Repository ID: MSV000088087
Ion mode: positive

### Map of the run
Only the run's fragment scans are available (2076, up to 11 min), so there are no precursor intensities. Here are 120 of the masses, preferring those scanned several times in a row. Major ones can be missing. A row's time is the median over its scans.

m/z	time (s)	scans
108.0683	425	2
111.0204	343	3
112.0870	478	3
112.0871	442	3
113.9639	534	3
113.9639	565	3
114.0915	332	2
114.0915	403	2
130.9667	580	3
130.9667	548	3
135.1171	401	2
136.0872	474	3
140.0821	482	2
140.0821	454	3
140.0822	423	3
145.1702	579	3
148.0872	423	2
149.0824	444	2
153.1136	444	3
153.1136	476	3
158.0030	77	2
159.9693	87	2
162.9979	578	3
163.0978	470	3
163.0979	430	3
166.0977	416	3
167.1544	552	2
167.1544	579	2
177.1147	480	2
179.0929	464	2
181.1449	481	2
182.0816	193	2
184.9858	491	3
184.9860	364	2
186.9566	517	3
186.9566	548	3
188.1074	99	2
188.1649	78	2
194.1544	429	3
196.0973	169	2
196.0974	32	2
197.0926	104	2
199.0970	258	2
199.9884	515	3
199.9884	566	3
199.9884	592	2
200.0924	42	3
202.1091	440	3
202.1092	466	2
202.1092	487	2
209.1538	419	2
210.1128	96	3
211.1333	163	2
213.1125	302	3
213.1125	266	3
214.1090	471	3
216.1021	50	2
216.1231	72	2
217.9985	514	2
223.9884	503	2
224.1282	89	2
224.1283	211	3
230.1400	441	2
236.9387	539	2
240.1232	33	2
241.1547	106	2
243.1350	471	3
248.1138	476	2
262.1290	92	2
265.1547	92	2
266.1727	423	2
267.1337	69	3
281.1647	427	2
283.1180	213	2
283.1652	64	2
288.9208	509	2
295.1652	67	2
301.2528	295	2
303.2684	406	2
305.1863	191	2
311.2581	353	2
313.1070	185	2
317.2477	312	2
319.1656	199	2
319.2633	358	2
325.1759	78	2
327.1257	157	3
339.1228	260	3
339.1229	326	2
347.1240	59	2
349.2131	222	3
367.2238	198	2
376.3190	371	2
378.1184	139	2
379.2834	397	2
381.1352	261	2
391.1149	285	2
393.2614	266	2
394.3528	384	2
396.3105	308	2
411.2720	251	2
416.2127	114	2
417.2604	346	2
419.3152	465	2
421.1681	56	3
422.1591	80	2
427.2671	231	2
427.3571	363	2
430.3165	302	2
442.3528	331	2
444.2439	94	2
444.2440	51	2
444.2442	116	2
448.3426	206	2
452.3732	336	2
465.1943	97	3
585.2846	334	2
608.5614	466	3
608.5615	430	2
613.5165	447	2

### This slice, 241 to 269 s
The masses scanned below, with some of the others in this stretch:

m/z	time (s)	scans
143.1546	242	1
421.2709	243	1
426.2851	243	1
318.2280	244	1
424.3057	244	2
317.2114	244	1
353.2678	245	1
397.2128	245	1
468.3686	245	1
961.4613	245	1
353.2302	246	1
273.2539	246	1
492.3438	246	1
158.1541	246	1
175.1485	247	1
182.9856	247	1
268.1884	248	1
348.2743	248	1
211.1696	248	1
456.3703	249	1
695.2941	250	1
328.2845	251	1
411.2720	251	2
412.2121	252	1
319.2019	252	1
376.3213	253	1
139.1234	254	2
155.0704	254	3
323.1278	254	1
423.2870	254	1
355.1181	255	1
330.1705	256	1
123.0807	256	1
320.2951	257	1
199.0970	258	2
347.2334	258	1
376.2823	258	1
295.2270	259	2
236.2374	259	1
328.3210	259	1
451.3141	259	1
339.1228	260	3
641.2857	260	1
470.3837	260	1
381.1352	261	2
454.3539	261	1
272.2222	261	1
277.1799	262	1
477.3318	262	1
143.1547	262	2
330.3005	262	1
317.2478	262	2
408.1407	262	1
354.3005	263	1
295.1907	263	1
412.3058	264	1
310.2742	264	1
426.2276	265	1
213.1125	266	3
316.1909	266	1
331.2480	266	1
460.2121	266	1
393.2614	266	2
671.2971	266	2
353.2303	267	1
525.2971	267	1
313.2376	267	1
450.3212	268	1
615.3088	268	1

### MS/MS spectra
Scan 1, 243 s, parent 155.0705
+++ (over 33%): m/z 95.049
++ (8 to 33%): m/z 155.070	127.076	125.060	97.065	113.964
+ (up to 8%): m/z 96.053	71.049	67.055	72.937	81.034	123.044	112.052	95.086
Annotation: Ion formula C8H11O3+; adduct and structure open. Confidence 1.00.
Peaks: 67.055 C5H7+ (C3H4O3 lost) | 71.049 C4H7O+ (C4H4O2 lost) | 81.034 C5H5O+ (C3H6O2 lost) | 95.049 C6H7O+ (C2H4O2 lost) | 97.065 C6H9O+ (C2H2O2 lost) | 125.060 C7H9O2+ (CH2O lost) | 127.076 C7H11O2+ (CO lost) | 155.070 C8H11O3+ (precursor)

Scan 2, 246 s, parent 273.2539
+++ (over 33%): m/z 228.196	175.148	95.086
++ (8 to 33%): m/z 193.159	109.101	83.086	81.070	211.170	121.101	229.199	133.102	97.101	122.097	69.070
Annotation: Losses from the precursor: C2H7N to 228.196. Small ions: 109.101 C8H13+, 97.101 C7H13+, 95.086 C7H11+, 83.086 C6H11+, 81.070 C6H9+, 69.070 C5H9+. Candidate ion formulas, none certain: C15H33N2O2+, score 0.32.

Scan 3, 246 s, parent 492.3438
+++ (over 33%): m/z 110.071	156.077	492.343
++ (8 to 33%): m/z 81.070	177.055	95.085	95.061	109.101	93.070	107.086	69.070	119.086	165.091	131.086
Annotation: Ion formula C27H46N3O5+; adduct and structure open. Confidence 0.97.
Peaks: 69.070 C5H9+ | 81.070 C6H9+ | 93.070 C7H9+ | 95.061 C5H7N2+ | 95.085 C7H11+ | 107.086 C8H11+ | 109.101 C8H13+ | 110.071 C5H8N3+ | 119.086 C9H11+ | 131.086 C10H11+ | 156.077 C6H10N3O2+ | 165.091 C10H13O2+ | 177.055 C10H9O3+ | 492.343 C27H46N3O5+ (precursor)

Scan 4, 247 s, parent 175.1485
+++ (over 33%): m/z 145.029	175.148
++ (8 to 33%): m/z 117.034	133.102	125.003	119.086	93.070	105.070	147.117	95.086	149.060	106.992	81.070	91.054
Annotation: Ion formula C13H19+; adduct and structure open. Possibly formed in the source.

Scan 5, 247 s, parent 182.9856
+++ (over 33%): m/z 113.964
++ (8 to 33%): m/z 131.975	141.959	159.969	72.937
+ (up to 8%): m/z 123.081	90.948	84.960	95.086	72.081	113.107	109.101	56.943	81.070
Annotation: Likely inorganic or metal-containing ion. Confidence 0.80.

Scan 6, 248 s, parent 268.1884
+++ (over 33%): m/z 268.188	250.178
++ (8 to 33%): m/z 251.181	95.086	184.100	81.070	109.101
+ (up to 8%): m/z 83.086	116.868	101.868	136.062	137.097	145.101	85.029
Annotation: Losses from the precursor: H2O to 250.178. Small ions: 136.062 C5H6N5+, 83.086 C6H11+. Candidate ion formulas, none certain: C13H27NNaO3+, score 0.15.

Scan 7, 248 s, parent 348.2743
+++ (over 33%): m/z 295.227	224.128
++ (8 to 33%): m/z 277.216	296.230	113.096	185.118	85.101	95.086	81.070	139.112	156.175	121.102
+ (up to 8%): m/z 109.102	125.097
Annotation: Tentative composition C18H38NO5+. Confidence 0.59.
Peaks: 81.070 C6H9+ | 85.101 C6H13+ | 95.086 C7H11+ | 109.102 C8H13+ | 113.096 C7H13O+ | 121.102 C9H13+ | 125.097 C8H13O+ | 139.112 C9H15O+ | 156.175 C10H22N+ | 185.118 C10H17O3+ | 277.216 C18H29O2+ | 295.227 C18H31O3+ (2 H2O + NH3 lost)

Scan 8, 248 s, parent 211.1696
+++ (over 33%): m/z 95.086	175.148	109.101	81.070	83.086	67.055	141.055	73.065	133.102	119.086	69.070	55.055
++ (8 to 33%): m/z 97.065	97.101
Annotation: Probably FA 13:1;O, C13H24O3, as [M+H-H2O]+. Confidence 0.73.
Peaks: 55.055 C4H7+ | 67.055 C5H7+ | 69.070 C5H9+ | 73.065 C4H9O+ | 81.070 C6H9+ | 83.086 C6H11+ | 95.086 C7H11+ | 97.065 C6H9O+ | 97.101 C7H13+ | 109.101 C8H13+ | 133.102 C10H13+ | 175.148 C13H19+ (2 H2O lost)

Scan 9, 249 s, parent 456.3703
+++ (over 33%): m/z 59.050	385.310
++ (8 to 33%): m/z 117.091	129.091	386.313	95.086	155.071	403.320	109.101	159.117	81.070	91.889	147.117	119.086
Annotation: Tentative composition C26H50NO5+. Confidence 0.62.
Peaks: 59.050 C3H7O+ | 81.070 C6H9+ | 95.086 C7H11+ | 109.101 C8H13+ | 117.091 C6H13O2+ | 119.086 C9H11+ | 129.091 C7H13O2+ | 147.117 C11H15+ | 155.071 C8H11O3+ | 159.117 C12H15+ | 385.310 C26H41O2+ | 403.320 C26H43O3+ (2 H2O + NH3 lost)
Possible structures for C26H46O5 [M+NH4]+ (probability): CC(O)C(O)CCC(C)C1CCC2C3C(O)CC4CC(O)CCC4(C)C3CC(O)C12C 14% | CC(CCC(O)CCO)C1CCC2C3C(O)CC4CC(O)CCC4(C)C3CC(O)C12C 4% | other 82%

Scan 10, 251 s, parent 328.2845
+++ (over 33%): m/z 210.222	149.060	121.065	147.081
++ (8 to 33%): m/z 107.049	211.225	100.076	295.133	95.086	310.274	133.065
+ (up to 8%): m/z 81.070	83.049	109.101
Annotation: Likely formula C19H37NO3 ([M+H]+, ion C19H38NO3+). Confidence 0.84.
Peaks: 81.070 C6H9+ | 83.049 C5H7O+ | 95.086 C7H11+ | 100.076 C5H10NO+ | 107.049 C7H7O+ | 109.101 C8H13+ | 121.065 C8H9O+ | 133.065 C9H9O+ | 147.081 C10H11O+ | 210.222 C14H28N+ | 310.274 C19H36NO2+ (H2O lost)

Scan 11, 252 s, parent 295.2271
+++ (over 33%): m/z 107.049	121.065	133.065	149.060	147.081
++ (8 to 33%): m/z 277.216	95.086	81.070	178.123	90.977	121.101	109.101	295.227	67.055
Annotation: Ion formula C18H31O3+; adduct and structure open. Confidence 1.00.
Peaks: 67.055 C5H7+ | 81.070 C6H9+ | 95.086 C7H11+ | 107.049 C7H7O+ | 109.101 C8H13+ | 121.065 C8H9O+ | 121.101 C9H13+ | 133.065 C9H9O+ | 147.081 C10H11O+ | 149.060 C9H9O2+ | 277.216 C18H29O2+ (H2O lost) | 295.227 C18H31O3+ (precursor)

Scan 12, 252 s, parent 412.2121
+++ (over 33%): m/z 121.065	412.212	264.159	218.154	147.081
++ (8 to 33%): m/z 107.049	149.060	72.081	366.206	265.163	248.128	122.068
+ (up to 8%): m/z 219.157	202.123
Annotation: Ion formula C24H30NO5+; adduct and structure open. Confidence 0.99.
Peaks: 72.081 C4H10N+ | 107.049 C7H7O+ | 121.065 C8H9O+ | 147.081 C10H11O+ | 149.060 C9H9O2+ | 202.123 C13H16NO+ | 218.154 C14H20NO+ | 248.128 C14H18NO3+ | 264.159 C15H22NO3+ | 366.206 C23H28NO3+ (CH2O2 lost) | 412.212 C24H30NO5+ (precursor)

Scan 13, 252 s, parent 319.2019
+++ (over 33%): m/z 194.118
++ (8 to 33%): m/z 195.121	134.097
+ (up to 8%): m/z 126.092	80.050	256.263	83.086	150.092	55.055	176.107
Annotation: Tentative composition C18H27N2O3+. This ion alone may not settle the call. Confidence 0.59.
Peaks: 80.050 C5H6N+ | 83.086 C6H11+ | 126.092 C7H12NO+ | 134.097 C9H12N+ | 194.118 C11H16NO2+

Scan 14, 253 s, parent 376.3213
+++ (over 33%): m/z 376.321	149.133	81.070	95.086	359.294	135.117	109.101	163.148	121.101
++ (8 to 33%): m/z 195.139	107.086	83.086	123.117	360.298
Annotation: Ion formula C24H42NO2+; adduct and structure open. Confidence 1.00. Likely class: Steroids and steroid derivatives.
Peaks: 81.070 C6H9+ | 83.086 C6H11+ | 95.086 C7H11+ | 107.086 C8H11+ | 109.101 C8H13+ | 121.101 C9H13+ | 123.117 C9H15+ | 135.117 C10H15+ | 149.133 C11H17+ | 163.148 C12H19+ | 195.139 C12H19O2+ | 359.294 C24H39O2+ (NH3 lost) | 376.321 C24H42NO2+ (precursor)

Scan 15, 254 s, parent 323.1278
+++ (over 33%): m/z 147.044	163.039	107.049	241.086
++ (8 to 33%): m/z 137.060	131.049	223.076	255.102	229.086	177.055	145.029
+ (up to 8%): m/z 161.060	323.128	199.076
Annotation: Likely formula C20H18O4 ([M+H]+, ion C20H19O4+). Confidence 0.85.
Peaks: 107.049 C7H7O+ | 131.049 C9H7O+ | 137.060 C8H9O2+ | 145.029 C9H5O2+ | 147.044 C9H7O2+ | 161.060 C10H9O2+ | 163.039 C9H7O3+ | 177.055 C10H9O3+ | 199.076 C13H11O2+ | 223.076 C15H11O2+ | 229.086 C14H13O3+ (C6H6O lost) | 241.086 C15H13O3+ (C5H6O lost) | 255.102 C16H15O3+ (C4H4O lost) | 323.128 C20H19O4+ (precursor)

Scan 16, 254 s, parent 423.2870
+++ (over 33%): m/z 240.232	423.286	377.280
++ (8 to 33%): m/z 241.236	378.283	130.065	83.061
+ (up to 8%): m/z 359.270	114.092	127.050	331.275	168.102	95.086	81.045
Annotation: Small ions: 130.065 C9H8N+, 114.092 C6H12NO+, 83.061 C4H7N2+.

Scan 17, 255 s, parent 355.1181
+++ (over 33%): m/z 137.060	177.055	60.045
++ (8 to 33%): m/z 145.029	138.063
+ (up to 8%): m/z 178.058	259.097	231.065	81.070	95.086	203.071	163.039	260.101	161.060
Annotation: Likely formula C20H18O6 ([M+H]+, ion C20H19O6+). Confidence 0.82.
Peaks: 137.060 C8H9O2+ | 145.029 C9H5O2+ | 177.055 C10H9O3+ | 231.065 C13H11O4+ | 259.097 C15H15O4+ (C5H4O2 lost)
Possible structures for C20H18O6 [M+H]+ (probability): COc1cc(C=CC(=O)C(=C=O)Cc2ccc(O)c(OC)c2)ccc1O 13% | COc1cc(C=CC(=O)CC(=O)C=Cc2ccc(O)c(O)c2)ccc1O 7% | 1,6-bis(4-hydroxy-3-methoxyphenyl)hexa-1,5-diene-3,4-dione, COc1cc(C=CC(=O)C(=O)C=Cc2ccc(O)c(OC)c2)ccc1O 4% | other 76%

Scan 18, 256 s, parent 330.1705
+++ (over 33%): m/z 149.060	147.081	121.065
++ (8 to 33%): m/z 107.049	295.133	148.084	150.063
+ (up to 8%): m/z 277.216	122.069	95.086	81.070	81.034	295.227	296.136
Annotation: Likely formula C19H20O4 ([M+NH4]+, ion C19H24NO4+). Confidence 0.97.
Peaks: 81.034 C5H5O+ | 81.070 C6H9+ | 95.086 C7H11+ | 107.049 C7H7O+ | 121.065 C8H9O+ | 147.081 C10H11O+ | 149.060 C9H9O2+ | 295.133 C19H19O3+ (H2O + NH3 lost)
Possible structures for C19H20O4 [M+NH4]+ (probability): O=C(CCc1cccc(O)c1)CC(=O)CCc1cccc(O)c1 (in silico) 21% | other 79%

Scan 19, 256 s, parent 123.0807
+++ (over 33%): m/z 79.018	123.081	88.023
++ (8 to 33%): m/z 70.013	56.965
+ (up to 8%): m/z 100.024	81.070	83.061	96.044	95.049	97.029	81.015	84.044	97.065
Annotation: Likely formula C8H10O ([M+H]+, ion C8H11O+).

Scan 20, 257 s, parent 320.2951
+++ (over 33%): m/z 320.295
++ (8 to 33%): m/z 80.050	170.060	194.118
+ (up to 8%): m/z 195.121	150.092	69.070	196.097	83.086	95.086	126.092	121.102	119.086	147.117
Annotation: Tentative composition C21H38NO+. Confidence 0.61.
Peaks: 69.070 C5H9+ | 80.050 C5H6N+ | 83.086 C6H11+ | 95.086 C7H11+ | 119.086 C9H11+ | 121.102 C9H13+ | 126.092 C7H12NO+ | 147.117 C11H15+ | 150.092 C9H12NO+ | 320.295 C21H38NO+ (precursor)

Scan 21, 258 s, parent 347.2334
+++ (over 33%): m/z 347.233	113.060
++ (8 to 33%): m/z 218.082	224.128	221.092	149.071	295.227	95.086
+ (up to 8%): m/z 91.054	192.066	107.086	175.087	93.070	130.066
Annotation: Tentative composition C20H31N2O3+. Confidence 0.79.
Peaks: 91.054 C7H7+ | 93.070 C7H9+ | 95.086 C7H11+ | 107.086 C8H11+ | 113.060 C6H9O2+ | 130.066 C9H8N+ | 149.071 C8H9N2O+ | 175.087 C10H11N2O+ | 192.066 C10H10NO3+ | 218.082 C12H12NO3+ | 221.092 C11H13N2O3+ | 224.128 C12H18NO3+ | 347.233 C20H31N2O3+ (precursor)
Possible structures for C20H27NO3 [M+NH4]+ (probability): Trilostane, CC12CCC3C(CCC45OC4C(=O)C(C#N)CC35C)C1CCC2O 10% | other 90%

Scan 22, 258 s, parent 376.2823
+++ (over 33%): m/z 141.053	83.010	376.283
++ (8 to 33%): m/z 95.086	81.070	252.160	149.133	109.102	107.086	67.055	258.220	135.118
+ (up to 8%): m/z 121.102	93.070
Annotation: Likely formula C21H39NO3 ([M+Na]+, ion C21H39NNaO3+). This ion alone may not settle the call. Confidence 0.86.
Peaks: 67.055 C5H7+ | 81.070 C6H9+ | 83.010 C2H4NaO2+ | 93.070 C7H9+ | 95.086 C7H11+ | 107.086 C8H11+ | 109.102 C8H13+ | 121.102 C9H13+ | 135.118 C10H15+ | 141.053 C5H10NaO3+ | 149.133 C11H17+ | 258.220 C16H29NNa+ | 376.283 C21H39NNaO3+ (precursor)

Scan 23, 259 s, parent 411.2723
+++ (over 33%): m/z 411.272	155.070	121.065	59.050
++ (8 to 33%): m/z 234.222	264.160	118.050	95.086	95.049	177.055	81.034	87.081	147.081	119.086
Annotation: Tentative composition C21H40NaO6+. This ion alone may not settle the call. Confidence 0.89.
Peaks: 59.050 C3H7O+ | 81.034 C5H5O+ | 87.081 C5H11O+ | 95.049 C6H7O+ | 95.086 C7H11+ | 119.086 C9H11+ | 121.065 C8H9O+ | 147.081 C10H11O+ | 155.070 C8H11O3+ | 411.272 C21H40NaO6+ (precursor)

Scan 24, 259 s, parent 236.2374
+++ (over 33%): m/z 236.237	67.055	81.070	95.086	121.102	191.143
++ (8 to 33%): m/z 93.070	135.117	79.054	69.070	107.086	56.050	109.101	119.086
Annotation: Ion formula C16H30N+; adduct and structure open. Confidence 0.99.
Peaks: 56.050 C3H6N+ | 67.055 C5H7+ | 69.070 C5H9+ | 79.054 C6H7+ | 81.070 C6H9+ | 93.070 C7H9+ | 95.086 C7H11+ | 107.086 C8H11+ | 109.101 C8H13+ | 119.086 C9H11+ | 121.102 C9H13+ | 135.117 C10H15+ | 236.237 C16H30N+ (precursor)

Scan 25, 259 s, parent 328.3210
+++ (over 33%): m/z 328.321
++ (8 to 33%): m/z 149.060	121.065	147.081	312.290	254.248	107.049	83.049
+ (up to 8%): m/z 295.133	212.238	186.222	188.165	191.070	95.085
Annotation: Tentative composition C20H42NO2+.

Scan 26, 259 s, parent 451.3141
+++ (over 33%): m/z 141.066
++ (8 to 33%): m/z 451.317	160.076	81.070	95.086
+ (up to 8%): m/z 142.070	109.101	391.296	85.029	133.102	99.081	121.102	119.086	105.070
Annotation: Small ions: 141.066 C6H9N2O2+, 133.102 C10H13+, 121.102 C9H13+, 119.086 C9H11+, 109.101 C8H13+, 99.081 C6H11O+, 95.086 C7H11+, 85.029 C4H5O2+, 81.070 C6H9+.

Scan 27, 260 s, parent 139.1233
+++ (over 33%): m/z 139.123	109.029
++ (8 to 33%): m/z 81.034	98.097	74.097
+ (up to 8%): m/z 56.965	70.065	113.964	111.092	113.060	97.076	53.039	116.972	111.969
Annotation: Tentative composition C8H15N2+. This spectrum alone may not be enough to confirm it.

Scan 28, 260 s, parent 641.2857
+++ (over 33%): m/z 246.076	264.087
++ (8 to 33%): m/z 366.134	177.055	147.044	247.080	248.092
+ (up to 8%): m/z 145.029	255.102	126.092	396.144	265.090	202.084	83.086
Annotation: Small ions: 126.092 C7H12NO+. Candidate ion formulas, none certain: C29H45N4O10S+, score 0.10.

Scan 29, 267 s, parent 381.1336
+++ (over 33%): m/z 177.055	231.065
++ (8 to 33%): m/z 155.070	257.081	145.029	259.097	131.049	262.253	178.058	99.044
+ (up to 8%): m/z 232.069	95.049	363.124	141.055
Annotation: Ion formula C22H21O6+; adduct and structure open. Confidence 0.93.
Peaks: 95.049 C6H7O+ | 99.044 C5H7O2+ | 131.049 C9H7O+ | 141.055 C7H9O3+ | 145.029 C9H5O2+ | 155.070 C8H11O3+ | 177.055 C10H9O3+ | 231.065 C13H11O4+ | 257.081 C15H13O4+ | 259.097 C15H15O4+ | 363.124 C22H19O5+ (H2O lost)

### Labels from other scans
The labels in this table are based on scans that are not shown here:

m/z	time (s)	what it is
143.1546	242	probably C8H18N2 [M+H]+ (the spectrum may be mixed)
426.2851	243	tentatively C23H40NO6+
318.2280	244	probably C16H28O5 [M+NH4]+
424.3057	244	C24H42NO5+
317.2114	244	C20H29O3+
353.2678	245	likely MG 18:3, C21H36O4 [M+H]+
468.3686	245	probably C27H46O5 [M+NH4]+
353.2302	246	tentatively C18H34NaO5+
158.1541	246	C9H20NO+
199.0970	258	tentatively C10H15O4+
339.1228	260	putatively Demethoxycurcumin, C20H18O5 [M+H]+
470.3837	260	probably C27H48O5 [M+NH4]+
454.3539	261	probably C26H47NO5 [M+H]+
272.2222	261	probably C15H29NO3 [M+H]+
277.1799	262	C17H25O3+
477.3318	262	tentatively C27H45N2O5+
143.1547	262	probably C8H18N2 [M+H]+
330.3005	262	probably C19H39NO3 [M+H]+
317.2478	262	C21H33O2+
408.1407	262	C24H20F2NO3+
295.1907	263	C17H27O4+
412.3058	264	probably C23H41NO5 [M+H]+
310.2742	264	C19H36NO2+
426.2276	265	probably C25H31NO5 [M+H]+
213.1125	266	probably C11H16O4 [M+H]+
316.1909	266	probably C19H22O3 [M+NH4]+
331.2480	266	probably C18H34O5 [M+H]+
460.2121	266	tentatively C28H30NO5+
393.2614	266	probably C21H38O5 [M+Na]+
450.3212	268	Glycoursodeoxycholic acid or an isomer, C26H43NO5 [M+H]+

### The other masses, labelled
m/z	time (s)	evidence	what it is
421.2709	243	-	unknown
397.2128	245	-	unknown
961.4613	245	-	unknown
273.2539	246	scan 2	unknown
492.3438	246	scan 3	C27H46N3O5+
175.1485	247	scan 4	probably C13H19+
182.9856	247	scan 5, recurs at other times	probably an inorganic or metal-containing ion (perhaps background, or a peak's tail)
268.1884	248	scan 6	unknown
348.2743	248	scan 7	tentatively C18H38NO5+
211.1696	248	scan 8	likely FA 13:1;O, C13H24O3 [M+H-H2O]+
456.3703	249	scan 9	tentatively C26H50NO5+
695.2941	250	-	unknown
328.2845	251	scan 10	probably C19H37NO3 [M+H]+
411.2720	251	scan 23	tentatively C21H40NaO6+
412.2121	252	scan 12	C24H30NO5+
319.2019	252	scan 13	tentatively C18H27N2O3+
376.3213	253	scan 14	C24H42NO2+
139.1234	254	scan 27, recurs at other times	tentatively C8H15N2+ (perhaps background, or a peak's tail)
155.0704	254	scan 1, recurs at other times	C8H11O3+ (perhaps background, or a peak's tail)
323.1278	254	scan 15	probably C20H18O4 [M+H]+
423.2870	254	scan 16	unknown
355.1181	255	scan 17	probably C20H18O6 [M+H]+
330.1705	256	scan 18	probably C19H20O4 [M+NH4]+
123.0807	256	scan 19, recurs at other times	probably C8H10O [M+H]+ (perhaps background, or a peak's tail)
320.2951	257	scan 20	tentatively C21H38NO+
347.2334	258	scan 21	tentatively C20H31N2O3+
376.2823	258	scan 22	probably C21H39NO3 [M+Na]+
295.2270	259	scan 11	C18H31O3+
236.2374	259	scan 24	C16H30N+
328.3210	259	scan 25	tentatively C20H42NO2+
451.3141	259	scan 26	unknown
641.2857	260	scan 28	unknown
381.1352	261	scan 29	C22H21O6+
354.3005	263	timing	probably [M+H]+ of the molecule that gives 376.2823 (C21H39NO3)
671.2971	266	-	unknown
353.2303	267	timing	probably [M+Na]+ of the molecule that gives 331.2480 (C18H34O5)
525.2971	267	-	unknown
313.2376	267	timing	probably [M+H-H2O]+ of the molecule that gives 331.2480 (C18H34O5)
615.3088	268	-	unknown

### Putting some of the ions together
- At 258 s, 2 masses probably come from one molecule, C21H39NO3: 376.2823 [M+Na]+ and 354.3005 [M+H]+.
- At 266 s, 3 masses probably come from one molecule, C18H34O5: 331.2480 [M+H]+, 353.2303 [M+Na]+ and 313.2376 [M+H-H2O]+.